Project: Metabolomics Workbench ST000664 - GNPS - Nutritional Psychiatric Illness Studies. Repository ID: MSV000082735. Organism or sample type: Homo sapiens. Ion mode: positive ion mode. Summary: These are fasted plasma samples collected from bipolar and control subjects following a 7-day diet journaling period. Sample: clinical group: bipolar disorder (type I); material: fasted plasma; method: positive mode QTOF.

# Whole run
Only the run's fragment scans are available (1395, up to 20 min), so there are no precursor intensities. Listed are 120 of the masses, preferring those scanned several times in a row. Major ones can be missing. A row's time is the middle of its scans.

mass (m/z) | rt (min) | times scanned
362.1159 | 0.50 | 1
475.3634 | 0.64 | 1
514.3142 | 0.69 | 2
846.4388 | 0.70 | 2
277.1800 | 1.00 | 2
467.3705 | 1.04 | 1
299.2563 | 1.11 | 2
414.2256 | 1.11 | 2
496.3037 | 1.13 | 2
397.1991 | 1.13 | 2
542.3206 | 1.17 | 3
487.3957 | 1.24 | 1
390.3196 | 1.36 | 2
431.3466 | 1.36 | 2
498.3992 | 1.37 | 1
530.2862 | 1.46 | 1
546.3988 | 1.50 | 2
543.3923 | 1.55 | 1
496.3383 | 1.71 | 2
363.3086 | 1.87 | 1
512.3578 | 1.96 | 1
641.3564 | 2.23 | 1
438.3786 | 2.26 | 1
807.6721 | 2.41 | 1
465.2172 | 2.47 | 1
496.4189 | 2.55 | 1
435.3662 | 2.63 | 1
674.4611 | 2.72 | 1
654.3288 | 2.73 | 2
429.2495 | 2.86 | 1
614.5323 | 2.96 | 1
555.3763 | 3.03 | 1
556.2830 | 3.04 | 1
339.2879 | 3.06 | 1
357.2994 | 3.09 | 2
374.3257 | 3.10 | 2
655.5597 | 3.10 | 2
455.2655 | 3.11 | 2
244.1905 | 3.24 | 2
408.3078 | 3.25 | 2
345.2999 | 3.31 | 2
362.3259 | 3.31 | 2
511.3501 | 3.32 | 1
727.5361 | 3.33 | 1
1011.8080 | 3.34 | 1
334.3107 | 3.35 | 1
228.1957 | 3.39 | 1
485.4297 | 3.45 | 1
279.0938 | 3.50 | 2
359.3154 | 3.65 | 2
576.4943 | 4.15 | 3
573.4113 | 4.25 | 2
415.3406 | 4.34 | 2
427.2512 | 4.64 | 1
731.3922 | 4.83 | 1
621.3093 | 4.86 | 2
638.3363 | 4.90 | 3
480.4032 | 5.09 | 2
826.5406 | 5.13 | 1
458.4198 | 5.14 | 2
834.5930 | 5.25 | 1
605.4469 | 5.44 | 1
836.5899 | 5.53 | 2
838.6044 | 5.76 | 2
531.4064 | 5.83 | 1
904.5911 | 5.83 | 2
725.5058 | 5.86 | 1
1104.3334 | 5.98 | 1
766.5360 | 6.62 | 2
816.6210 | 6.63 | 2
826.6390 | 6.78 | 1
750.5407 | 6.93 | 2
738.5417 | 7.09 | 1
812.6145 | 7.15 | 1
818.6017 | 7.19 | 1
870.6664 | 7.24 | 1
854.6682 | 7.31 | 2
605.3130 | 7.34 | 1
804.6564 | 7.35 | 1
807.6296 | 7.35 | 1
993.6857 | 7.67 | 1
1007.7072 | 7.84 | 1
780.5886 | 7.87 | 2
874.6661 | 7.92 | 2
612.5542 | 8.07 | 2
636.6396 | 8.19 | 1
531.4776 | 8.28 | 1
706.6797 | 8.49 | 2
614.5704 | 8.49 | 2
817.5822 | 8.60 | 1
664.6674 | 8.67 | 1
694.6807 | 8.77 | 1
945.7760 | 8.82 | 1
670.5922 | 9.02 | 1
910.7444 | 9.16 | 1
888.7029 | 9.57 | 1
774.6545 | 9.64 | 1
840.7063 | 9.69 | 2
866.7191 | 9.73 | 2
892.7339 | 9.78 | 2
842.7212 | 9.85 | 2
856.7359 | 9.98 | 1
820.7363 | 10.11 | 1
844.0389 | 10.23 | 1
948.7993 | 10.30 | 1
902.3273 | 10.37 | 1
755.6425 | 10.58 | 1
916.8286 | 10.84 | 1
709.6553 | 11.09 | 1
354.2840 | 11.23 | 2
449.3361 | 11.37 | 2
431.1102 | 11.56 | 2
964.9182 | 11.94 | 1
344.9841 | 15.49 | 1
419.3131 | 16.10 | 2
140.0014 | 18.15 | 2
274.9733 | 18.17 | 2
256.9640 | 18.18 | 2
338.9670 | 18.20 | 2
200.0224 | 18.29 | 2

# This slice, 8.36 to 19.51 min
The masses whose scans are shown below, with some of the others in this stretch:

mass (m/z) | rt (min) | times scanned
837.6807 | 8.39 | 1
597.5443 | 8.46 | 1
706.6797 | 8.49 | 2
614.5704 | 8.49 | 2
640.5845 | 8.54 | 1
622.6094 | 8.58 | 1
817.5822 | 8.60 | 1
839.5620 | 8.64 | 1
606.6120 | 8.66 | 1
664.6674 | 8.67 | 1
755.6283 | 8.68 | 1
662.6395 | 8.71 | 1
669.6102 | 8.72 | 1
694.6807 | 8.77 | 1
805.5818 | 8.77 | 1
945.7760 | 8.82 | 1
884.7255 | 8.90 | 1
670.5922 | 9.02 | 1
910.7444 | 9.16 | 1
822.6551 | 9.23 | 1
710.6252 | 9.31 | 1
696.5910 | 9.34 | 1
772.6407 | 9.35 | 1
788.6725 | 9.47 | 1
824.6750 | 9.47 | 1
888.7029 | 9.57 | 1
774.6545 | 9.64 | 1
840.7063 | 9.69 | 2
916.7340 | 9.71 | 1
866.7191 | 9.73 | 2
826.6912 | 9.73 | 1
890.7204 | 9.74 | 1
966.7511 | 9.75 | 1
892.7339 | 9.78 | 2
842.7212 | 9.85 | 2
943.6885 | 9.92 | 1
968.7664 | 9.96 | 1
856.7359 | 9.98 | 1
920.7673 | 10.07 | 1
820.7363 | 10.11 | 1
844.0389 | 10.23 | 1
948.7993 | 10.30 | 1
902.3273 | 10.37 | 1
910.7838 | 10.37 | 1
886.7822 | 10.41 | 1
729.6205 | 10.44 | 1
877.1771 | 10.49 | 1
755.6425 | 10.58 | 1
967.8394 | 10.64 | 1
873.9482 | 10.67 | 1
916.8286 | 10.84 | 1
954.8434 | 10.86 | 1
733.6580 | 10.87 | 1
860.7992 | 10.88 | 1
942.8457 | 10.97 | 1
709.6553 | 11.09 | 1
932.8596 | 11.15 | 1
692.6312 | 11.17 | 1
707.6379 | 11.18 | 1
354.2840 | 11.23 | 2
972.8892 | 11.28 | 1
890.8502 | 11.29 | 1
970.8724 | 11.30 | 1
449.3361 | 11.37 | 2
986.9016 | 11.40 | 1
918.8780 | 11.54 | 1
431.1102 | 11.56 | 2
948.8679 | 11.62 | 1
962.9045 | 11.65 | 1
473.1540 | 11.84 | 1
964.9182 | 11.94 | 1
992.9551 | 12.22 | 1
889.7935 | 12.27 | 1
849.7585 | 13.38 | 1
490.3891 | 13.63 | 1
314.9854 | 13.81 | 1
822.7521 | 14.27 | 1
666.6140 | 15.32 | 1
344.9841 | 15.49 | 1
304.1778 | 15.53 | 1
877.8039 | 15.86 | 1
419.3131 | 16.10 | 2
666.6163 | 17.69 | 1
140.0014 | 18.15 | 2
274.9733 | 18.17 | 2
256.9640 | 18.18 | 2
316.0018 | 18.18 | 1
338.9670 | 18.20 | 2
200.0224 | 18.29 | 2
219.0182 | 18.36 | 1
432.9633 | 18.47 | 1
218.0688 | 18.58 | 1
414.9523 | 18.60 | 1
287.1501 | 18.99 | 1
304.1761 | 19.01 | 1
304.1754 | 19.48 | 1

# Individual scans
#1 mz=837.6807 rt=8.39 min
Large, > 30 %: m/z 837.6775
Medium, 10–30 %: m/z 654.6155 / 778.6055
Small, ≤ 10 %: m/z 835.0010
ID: [M+Na]+ of SM 42:1;O2, C47H95N2O6P.
Fragment ions:
  778.6055 C44H86NNaO6P+ (loss of C3H9N)
  837.6775 C47H95N2NaO6P+ (precursor)

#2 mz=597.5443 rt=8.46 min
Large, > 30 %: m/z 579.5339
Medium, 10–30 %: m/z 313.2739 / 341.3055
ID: Likely formula C37H72O5 ([M+H]+, ion C37H73O5+). Likely class: Glycerolipids.
Fragment ions:
  313.2739 C19H37O3+
  341.3055 C21H41O3+
  579.5339 C37H71O4+ (loss of H2O)

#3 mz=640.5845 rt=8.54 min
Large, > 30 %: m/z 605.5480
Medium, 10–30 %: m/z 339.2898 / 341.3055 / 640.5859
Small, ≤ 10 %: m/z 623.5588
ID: diacylglycerol; DG 18:0_18:1; C39H74O5; [M+NH4]+.
Fragment ions:
  339.2898 C21H39O3+
  341.3055 C21H41O3+
  605.5480 C39H73O4+ (loss of H2O + NH3)
  623.5588 C39H75O5+ (loss of NH3)
  640.5859 C39H78NO5+ (precursor)

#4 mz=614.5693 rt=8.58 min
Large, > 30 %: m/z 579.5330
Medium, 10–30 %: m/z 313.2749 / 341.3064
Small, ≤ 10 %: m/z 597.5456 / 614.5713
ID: Comes out with scan 2, and the two masses fit one molecule, C37H72O5, as [M+H]+ there and [M+NH4]+ here. Lipid: DG 16:0_18:0 (C37H72O5, [M+NH4]+).
Fragment ions:
  313.2749 C19H37O3+
  341.3064 C21H41O3+
  579.5330 C37H71O4+ (loss of H2O + NH3)
  597.5456 C37H73O5+ (loss of NH3)
  614.5713 C37H76NO5+ (precursor)

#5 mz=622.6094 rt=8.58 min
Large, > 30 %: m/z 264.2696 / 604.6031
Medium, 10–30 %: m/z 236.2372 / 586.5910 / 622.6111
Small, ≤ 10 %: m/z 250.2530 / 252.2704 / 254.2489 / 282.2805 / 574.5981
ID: Fragments are those of a ceramide. Mass fits Cer 40:1;O2, C40H79NO3, as [M+H]+.
Fragment ions:
  236.2372 C16H30N+
  264.2696 C18H34N+
  282.2805 C18H36NO+
  586.5910 C40H76NO+ (loss of 2 H2O)
  604.6031 C40H78NO2+ (loss of H2O)
  622.6111 C40H80NO3+ (precursor)

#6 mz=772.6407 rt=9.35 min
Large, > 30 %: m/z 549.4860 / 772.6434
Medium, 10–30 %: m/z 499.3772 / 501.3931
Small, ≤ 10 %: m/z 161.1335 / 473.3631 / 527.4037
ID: Ion formula probably C48H86NO6+.
Fragment ions:
  161.1335 C12H17+
  473.3631 C30H49O4+
  499.3772 C32H51O4+
  501.3931 C32H53O4+
  549.4860 C35H65O4+
  772.6434 C48H86NO6+ (precursor)

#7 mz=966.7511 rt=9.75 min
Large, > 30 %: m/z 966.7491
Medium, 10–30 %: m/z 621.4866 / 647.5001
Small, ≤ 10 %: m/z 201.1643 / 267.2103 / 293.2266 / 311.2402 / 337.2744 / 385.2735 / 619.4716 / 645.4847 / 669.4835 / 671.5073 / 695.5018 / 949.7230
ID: Composition C63H100NO6+; not identified further. Likely class: Glycerolipids.
Fragment ions:
  337.2744 C21H37O3+
  621.4866 C41H65O4+
  645.4847 C43H65O4+
  695.5018 C47H67O4+
  966.7491 C63H100NO6+ (precursor)

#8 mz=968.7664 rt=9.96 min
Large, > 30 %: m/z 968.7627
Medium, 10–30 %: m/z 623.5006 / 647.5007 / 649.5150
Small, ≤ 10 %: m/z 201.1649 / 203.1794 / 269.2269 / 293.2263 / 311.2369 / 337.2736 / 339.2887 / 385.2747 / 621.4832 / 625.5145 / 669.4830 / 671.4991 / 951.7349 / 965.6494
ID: Precursor ion composition C63H102NO6+; no structure assigned.
Fragment ions:
  311.2369 C22H31O+
  337.2736 C21H37O3+
  339.2887 C21H39O3+
  623.5006 C41H67O4+
  647.5007 C43H67O4+
  968.7627 C63H102NO6+ (precursor)

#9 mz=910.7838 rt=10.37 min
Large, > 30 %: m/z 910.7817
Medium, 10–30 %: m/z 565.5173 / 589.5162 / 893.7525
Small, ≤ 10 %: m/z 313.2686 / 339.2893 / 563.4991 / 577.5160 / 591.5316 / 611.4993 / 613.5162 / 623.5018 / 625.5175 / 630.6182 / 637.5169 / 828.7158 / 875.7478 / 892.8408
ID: Composition C58H104NO6+; not identified further. Likely class: Glycerolipids.
Fragment ions:
  339.2893 C21H39O3+
  565.5173 C36H69O4+
  589.5162 C38H69O4+
  613.5162 C40H69O4+
  623.5018 C41H67O4+
  625.5175 C41H69O4+
  630.6182 C42H80NO2+
  637.5169 C42H69O4+
  828.7158 C52H94NO6+ (loss of C6H10)
  875.7478 C58H99O5+ (loss of H2O + NH3)
  910.7817 C58H104NO6+ (precursor)

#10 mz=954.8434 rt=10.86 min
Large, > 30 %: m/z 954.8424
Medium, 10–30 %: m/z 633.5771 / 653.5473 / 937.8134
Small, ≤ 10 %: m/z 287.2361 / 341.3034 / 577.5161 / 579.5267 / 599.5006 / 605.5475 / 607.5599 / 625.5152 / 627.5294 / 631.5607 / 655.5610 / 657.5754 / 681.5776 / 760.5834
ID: Precursor ion composition C61H112NO6+; no structure assigned.
Fragment ions:
  287.2361 C20H31O+
  341.3034 C21H41O3+
  599.5006 C39H67O4+
  605.5475 C39H73O4+
  653.5473 C43H73O4+
  657.5754 C42H75NO4+•
  954.8424 C61H112NO6+ (precursor)

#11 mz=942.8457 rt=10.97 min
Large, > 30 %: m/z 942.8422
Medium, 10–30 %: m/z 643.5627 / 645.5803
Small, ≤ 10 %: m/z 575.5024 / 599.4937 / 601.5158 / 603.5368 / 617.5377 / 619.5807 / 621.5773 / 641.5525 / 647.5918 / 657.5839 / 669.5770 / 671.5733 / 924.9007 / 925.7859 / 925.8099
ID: Lipid: TG 57:4 (C60H108O6, [M+NH4]+).
Fragment ions:
  575.5024 C37H67O4+
  603.5368 C39H71O4+
  617.5377 C39H71NO4+•
  641.5525 C42H73O4+
  645.5803 C42H77O4+
  657.5839 C43H77O4+
  942.8422 C60H112NO6+ (precursor)

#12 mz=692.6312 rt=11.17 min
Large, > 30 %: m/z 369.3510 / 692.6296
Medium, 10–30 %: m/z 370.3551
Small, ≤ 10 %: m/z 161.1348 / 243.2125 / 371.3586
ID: [M+NH4]+ of CE 20:3, C47H78O2 (rule-based lipid annotation).
Fragment ions:
  369.3510 C27H45+
  692.6296 C47H82NO2+ (precursor)

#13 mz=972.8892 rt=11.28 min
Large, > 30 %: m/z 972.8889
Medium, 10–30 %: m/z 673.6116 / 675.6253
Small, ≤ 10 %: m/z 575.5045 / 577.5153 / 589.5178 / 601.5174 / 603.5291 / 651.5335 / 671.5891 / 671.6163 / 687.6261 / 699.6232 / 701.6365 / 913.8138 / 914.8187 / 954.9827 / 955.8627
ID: The ion is best explained as C62H118NO6+.
Fragment ions:
  575.5045 C37H67O4+
  601.5174 C39H69O4+
  671.5891 C43H77NO4+•
  673.6116 C44H81O4+
  675.6253 C44H83O4+
  687.6261 C45H83O4+
  914.8187 C58H108NO6+ (loss of C4H10)
  972.8889 C62H118NO6+ (precursor)

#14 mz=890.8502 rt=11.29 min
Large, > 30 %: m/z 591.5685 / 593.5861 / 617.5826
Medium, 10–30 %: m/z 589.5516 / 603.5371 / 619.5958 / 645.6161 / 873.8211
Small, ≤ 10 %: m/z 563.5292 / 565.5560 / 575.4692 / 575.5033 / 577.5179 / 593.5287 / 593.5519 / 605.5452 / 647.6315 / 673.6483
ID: Composition C57H112NO5+; not identified further. Likely class: Glycerolipids.
Fragment ions:
  577.5179 C37H69O4+
  591.5685 C39H75O3+
  593.5861 C39H77O3+
  645.6161 C43H81O3+

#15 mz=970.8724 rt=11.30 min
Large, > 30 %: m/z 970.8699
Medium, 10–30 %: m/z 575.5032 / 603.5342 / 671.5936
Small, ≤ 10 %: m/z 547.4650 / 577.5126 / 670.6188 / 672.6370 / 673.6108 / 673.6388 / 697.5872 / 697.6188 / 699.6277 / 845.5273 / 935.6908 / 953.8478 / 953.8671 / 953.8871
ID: Ion formula probably C62H114NO6+. What was isolated is the M+2 isotope of that ion.

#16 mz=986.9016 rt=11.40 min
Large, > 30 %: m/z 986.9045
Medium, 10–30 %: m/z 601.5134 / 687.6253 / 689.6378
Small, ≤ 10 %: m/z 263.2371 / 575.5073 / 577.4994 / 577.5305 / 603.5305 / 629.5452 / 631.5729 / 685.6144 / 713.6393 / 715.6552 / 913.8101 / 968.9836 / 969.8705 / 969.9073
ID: Formula only (level 4): ion C63H120NO6+; adduct uncertain.
Fragment ions:
  575.5073 C37H67O4+
  685.6144 C45H81O4+
  687.6253 C45H83O4+
  689.6378 C44H83NO4+•
  986.9045 C63H120NO6+ (precursor)

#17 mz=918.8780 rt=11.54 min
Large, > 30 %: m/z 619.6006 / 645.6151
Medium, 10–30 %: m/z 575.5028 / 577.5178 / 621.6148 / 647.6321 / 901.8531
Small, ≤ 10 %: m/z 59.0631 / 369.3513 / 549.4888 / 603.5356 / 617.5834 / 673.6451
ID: Composition C59H116NO5+; not identified further. Likely class: Glycerolipids.
Fragment ions:
  369.3513 C27H45+
  577.5178 C37H69O4+
  619.6006 C41H79O3+
  645.6151 C43H81O3+
  647.6321 C43H83O3+

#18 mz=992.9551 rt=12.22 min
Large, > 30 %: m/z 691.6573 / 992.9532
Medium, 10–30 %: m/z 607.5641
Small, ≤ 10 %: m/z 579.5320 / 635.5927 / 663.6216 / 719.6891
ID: triacylglycerol; TG 60:0; C63H122O6; [M+NH4]+. Sum composition; the individual chains are not resolved.
Fragment ions:
  579.5320 C37H71O4+
  607.5641 C39H75O4+
  691.6573 C45H87O4+
  719.6891 C47H91O4+
  992.9532 C63H126NO6+ (precursor)

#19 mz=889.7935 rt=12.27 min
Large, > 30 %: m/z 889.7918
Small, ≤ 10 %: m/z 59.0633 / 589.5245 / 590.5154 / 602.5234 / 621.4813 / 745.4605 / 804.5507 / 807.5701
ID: Ion formula probably C55H105N2O6+. This ion alone may not settle the call.

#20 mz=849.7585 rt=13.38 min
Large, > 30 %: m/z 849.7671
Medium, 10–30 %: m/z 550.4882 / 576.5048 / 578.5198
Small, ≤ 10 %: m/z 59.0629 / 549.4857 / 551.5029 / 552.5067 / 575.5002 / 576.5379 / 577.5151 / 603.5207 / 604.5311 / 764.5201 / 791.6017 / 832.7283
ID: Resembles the [M+NH4]+ spectrum of TG 50:2 (m/z 848.7702); the precursor differs by +N -CH. Ion C52H101N2O6+, neutral C52H97NO6. The link is tentative.
Fragment ions:
  550.4882 C34H64NO4+
  575.5002 C32H67N2O6+
  577.5151 C32H69N2O6+
  578.5198 C36H68NO4+
  849.7671 C52H101N2O6+ (precursor)

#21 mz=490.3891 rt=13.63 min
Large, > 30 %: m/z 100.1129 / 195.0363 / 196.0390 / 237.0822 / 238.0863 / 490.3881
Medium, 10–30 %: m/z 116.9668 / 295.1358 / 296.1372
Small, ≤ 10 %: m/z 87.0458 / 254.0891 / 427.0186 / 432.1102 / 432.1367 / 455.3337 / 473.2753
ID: By mass alone: 100.1129 C6H14N+. Formula candidates: C27H56NO4S+ 0.15.

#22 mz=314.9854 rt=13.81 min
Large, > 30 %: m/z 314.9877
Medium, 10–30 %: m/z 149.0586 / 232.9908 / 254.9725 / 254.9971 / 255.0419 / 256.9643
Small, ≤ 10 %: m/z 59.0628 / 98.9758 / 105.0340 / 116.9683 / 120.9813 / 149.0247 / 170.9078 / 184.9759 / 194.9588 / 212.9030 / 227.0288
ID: Not annotated.

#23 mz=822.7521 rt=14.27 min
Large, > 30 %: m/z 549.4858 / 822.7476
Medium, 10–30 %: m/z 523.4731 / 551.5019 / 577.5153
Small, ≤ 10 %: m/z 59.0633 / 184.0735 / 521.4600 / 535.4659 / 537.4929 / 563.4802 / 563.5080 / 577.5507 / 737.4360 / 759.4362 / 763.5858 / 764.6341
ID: triacylglycerol; TG 48:1; C51H96O6; [M+NH4]+.
Fragment ions:
  523.4731 C33H63O4+
  537.4929 C34H65O4+
  549.4858 C35H65O4+
  551.5019 C35H67O4+
  563.5080 C36H67O4+
  822.7476 C51H100NO6+ (precursor)

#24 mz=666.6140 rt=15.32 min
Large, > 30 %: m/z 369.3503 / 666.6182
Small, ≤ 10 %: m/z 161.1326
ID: cholesteryl ester; CE 18:2; C45H76O2; [M+NH4]+.
Fragment ions:
  369.3503 C27H45+
  666.6182 C45H80NO2+ (precursor)

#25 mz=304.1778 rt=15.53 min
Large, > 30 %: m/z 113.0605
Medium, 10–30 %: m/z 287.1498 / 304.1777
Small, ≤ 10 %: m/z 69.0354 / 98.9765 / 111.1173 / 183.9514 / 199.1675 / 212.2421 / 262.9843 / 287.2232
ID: By mass alone: 113.0605 C6H9O2+.

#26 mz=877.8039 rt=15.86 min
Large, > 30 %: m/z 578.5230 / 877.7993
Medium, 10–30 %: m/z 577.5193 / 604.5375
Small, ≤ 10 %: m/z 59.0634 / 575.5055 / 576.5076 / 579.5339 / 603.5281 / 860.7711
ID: Ion formula probably C55H106NO6+. What was isolated is the M+1 isotope of that ion.

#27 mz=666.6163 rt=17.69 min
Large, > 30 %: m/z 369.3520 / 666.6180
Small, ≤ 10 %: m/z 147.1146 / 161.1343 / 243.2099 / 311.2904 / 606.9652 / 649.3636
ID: CE 18:2, C45H76O2, [M+NH4]+; cholesteryl ester by its class-specific fragments.
Fragment ions:
  369.3520 C27H45+
  666.6180 C45H80NO2+ (precursor)

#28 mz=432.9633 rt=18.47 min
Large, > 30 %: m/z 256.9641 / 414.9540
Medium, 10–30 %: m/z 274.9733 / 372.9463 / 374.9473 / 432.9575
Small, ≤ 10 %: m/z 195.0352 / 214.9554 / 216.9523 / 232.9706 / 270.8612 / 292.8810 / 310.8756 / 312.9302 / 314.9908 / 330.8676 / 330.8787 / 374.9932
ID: Precursor loses H2O to 414.9540, C2H4O2 to 372.9463.

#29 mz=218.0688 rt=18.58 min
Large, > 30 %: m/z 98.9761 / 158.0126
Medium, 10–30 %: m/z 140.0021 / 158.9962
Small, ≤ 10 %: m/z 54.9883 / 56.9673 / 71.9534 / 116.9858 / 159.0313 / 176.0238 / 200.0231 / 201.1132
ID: Likely calcium adduct ion: CaC7H16NO4+.

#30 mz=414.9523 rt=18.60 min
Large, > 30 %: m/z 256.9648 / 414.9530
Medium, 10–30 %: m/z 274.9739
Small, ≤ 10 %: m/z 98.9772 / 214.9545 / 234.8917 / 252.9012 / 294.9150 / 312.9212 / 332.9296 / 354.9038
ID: Likely inorganic or metal-containing ion.

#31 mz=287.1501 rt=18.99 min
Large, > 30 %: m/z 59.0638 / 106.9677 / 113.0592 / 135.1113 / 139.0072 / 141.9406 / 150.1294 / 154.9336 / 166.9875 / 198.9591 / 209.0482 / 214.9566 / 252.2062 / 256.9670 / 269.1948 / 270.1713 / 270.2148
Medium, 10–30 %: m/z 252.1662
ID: Ion formula probably C14H23O6+. A better scan would help confirm this. Some main peaks are unassigned, so the spectrum may be mixed.

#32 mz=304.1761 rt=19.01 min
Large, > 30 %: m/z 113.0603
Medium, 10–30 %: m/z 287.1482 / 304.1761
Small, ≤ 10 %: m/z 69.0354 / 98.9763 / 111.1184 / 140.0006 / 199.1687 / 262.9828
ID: Ion formula probably C14H26NO6+. This spectrum alone may not be enough to confirm it.
Fragment ions:
  113.0603 C6H9O2+
  287.1482 C14H23O6+ (loss of NH3)
  304.1761 C14H26NO6+ (precursor)
Structure candidates for C14H22O6 [M+NH4]+, most likely first:
  C=C(C)C(=O)OCCOCCOCCOC(=O)C(=C)C (0.27)
  not listed (0.73)

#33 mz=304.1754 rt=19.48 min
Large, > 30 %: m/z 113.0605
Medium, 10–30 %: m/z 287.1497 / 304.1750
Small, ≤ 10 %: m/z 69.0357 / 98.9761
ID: Likely C=C(C)C(=O)OCCOCCOCCOC(=O)C(=C)C (C14H22O6, [M+NH4]+). Likely class: Carboxylic acids and derivatives.
Fragment ions:
  113.0605 C6H9O2+ from *CCOC(=O)C(=C)C
  287.1497 C14H23O6+ (loss of NH3)
  304.1750 C14H26NO6+ (precursor)
Structure candidates for C14H22O6 [M+NH4]+, most likely first:
  C=C(C)C(=O)OCCOCCOCCOC(=O)C(=C)C (0.79)
  not listed (0.21)

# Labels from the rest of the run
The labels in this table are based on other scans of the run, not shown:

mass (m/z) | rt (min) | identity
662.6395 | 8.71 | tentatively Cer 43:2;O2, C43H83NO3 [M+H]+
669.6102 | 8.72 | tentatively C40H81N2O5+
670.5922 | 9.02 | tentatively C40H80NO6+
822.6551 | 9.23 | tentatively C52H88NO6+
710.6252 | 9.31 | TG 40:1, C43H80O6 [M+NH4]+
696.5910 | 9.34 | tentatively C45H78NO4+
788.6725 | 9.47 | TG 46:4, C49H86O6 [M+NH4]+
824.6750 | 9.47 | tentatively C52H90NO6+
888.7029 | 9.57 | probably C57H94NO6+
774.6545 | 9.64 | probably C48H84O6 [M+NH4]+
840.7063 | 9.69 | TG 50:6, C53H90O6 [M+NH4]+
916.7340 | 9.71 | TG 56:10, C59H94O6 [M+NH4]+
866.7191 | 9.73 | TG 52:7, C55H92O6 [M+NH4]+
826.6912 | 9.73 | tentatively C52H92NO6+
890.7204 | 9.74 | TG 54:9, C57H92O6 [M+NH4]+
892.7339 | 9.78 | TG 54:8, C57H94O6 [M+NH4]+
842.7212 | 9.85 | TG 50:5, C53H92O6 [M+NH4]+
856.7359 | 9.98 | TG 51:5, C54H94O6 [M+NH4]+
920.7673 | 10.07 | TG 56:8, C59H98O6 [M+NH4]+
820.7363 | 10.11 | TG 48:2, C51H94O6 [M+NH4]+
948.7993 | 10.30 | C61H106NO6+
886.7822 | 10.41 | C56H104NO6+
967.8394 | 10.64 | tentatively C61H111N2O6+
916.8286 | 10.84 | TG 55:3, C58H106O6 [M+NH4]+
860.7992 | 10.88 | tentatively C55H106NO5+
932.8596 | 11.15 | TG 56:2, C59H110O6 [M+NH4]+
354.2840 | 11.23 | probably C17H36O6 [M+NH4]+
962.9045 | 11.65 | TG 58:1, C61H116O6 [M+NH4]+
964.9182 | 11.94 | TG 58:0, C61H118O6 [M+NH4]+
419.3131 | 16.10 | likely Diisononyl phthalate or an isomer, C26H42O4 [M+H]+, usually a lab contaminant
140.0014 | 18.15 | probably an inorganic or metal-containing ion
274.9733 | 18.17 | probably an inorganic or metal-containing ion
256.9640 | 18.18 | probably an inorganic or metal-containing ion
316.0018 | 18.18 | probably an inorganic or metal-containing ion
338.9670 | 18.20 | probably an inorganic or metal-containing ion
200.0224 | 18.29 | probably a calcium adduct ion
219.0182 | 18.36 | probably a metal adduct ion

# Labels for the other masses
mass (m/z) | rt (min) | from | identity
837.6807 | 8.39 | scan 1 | SM 42:1;O2, C47H95N2O6P [M+Na]+
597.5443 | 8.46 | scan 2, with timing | probably [M+H]+ of the molecule that gives 614.5704 (DG 16:0_18:0)
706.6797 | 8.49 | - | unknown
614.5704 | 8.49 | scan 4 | DG 16:0_18:0, C37H72O5 [M+NH4]+
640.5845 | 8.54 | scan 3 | DG 18:0_18:1, C39H74O5 [M+NH4]+
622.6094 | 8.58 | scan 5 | Cer 40:1;O2, C40H79NO3 [M+H]+
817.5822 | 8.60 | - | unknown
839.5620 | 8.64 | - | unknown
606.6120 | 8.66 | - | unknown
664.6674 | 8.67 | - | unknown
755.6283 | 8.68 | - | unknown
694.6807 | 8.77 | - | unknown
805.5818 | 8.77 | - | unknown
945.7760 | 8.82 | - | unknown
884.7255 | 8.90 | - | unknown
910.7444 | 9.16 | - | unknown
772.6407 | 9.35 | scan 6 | tentatively C48H86NO6+
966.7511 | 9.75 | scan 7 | C63H100NO6+
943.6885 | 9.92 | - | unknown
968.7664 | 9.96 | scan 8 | C63H102NO6+
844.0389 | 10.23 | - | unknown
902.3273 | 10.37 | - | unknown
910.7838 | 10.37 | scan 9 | C58H104NO6+
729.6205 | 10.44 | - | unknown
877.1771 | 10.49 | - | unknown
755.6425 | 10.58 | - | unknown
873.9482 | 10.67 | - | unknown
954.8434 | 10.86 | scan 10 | C61H112NO6+
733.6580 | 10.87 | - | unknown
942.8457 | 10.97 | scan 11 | TG 57:4, C60H108O6 [M+NH4]+
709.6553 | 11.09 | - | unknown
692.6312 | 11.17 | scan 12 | CE 20:3, C47H78O2 [M+NH4]+
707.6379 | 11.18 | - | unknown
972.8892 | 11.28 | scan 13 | C62H118NO6+
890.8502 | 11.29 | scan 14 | C57H112NO5+
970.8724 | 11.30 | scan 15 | perhaps an isotope peak of C62H114NO6+
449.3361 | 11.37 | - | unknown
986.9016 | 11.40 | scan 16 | C63H120NO6+
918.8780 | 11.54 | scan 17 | C59H116NO5+
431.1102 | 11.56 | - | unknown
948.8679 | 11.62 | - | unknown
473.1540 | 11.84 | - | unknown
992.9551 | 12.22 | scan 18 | TG 60:0, C63H122O6 [M+NH4]+
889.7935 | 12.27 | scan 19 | tentatively C55H105N2O6+
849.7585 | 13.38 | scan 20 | probably C52H97NO6 [M+NH4]+
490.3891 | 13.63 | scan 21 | unknown
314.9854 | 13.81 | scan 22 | unknown
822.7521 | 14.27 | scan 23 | TG 48:1, C51H96O6 [M+NH4]+
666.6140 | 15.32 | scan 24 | CE 18:2, C45H76O2 [M+NH4]+
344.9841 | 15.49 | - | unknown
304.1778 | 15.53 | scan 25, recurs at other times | unknown (perhaps background, or a peak's tail)
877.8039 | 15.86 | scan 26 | perhaps an isotope peak of C55H106NO6+
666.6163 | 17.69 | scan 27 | CE 18:2, C45H76O2 [M+NH4]+
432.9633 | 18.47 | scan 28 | unknown
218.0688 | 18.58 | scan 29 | probably a calcium adduct ion
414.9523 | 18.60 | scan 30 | probably an inorganic or metal-containing ion
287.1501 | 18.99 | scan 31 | tentatively C14H23O6+ (the spectrum may be mixed)
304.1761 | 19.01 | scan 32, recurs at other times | tentatively C14H26NO6+ (perhaps background, or a peak's tail)
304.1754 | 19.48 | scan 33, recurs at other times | likely C=C(C)C(=O)OCCOCCOCCOC(=O)C(=C)C, C14H22O6 [M+NH4]+, usually a lab contaminant (perhaps background, or a peak's tail)

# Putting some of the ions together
- At 8.49 min, 2 masses probably come from one molecule, DG 16:0_18:0 (C37H72O5): 614.5704 [M+NH4]+ and 597.5443 [M+H]+.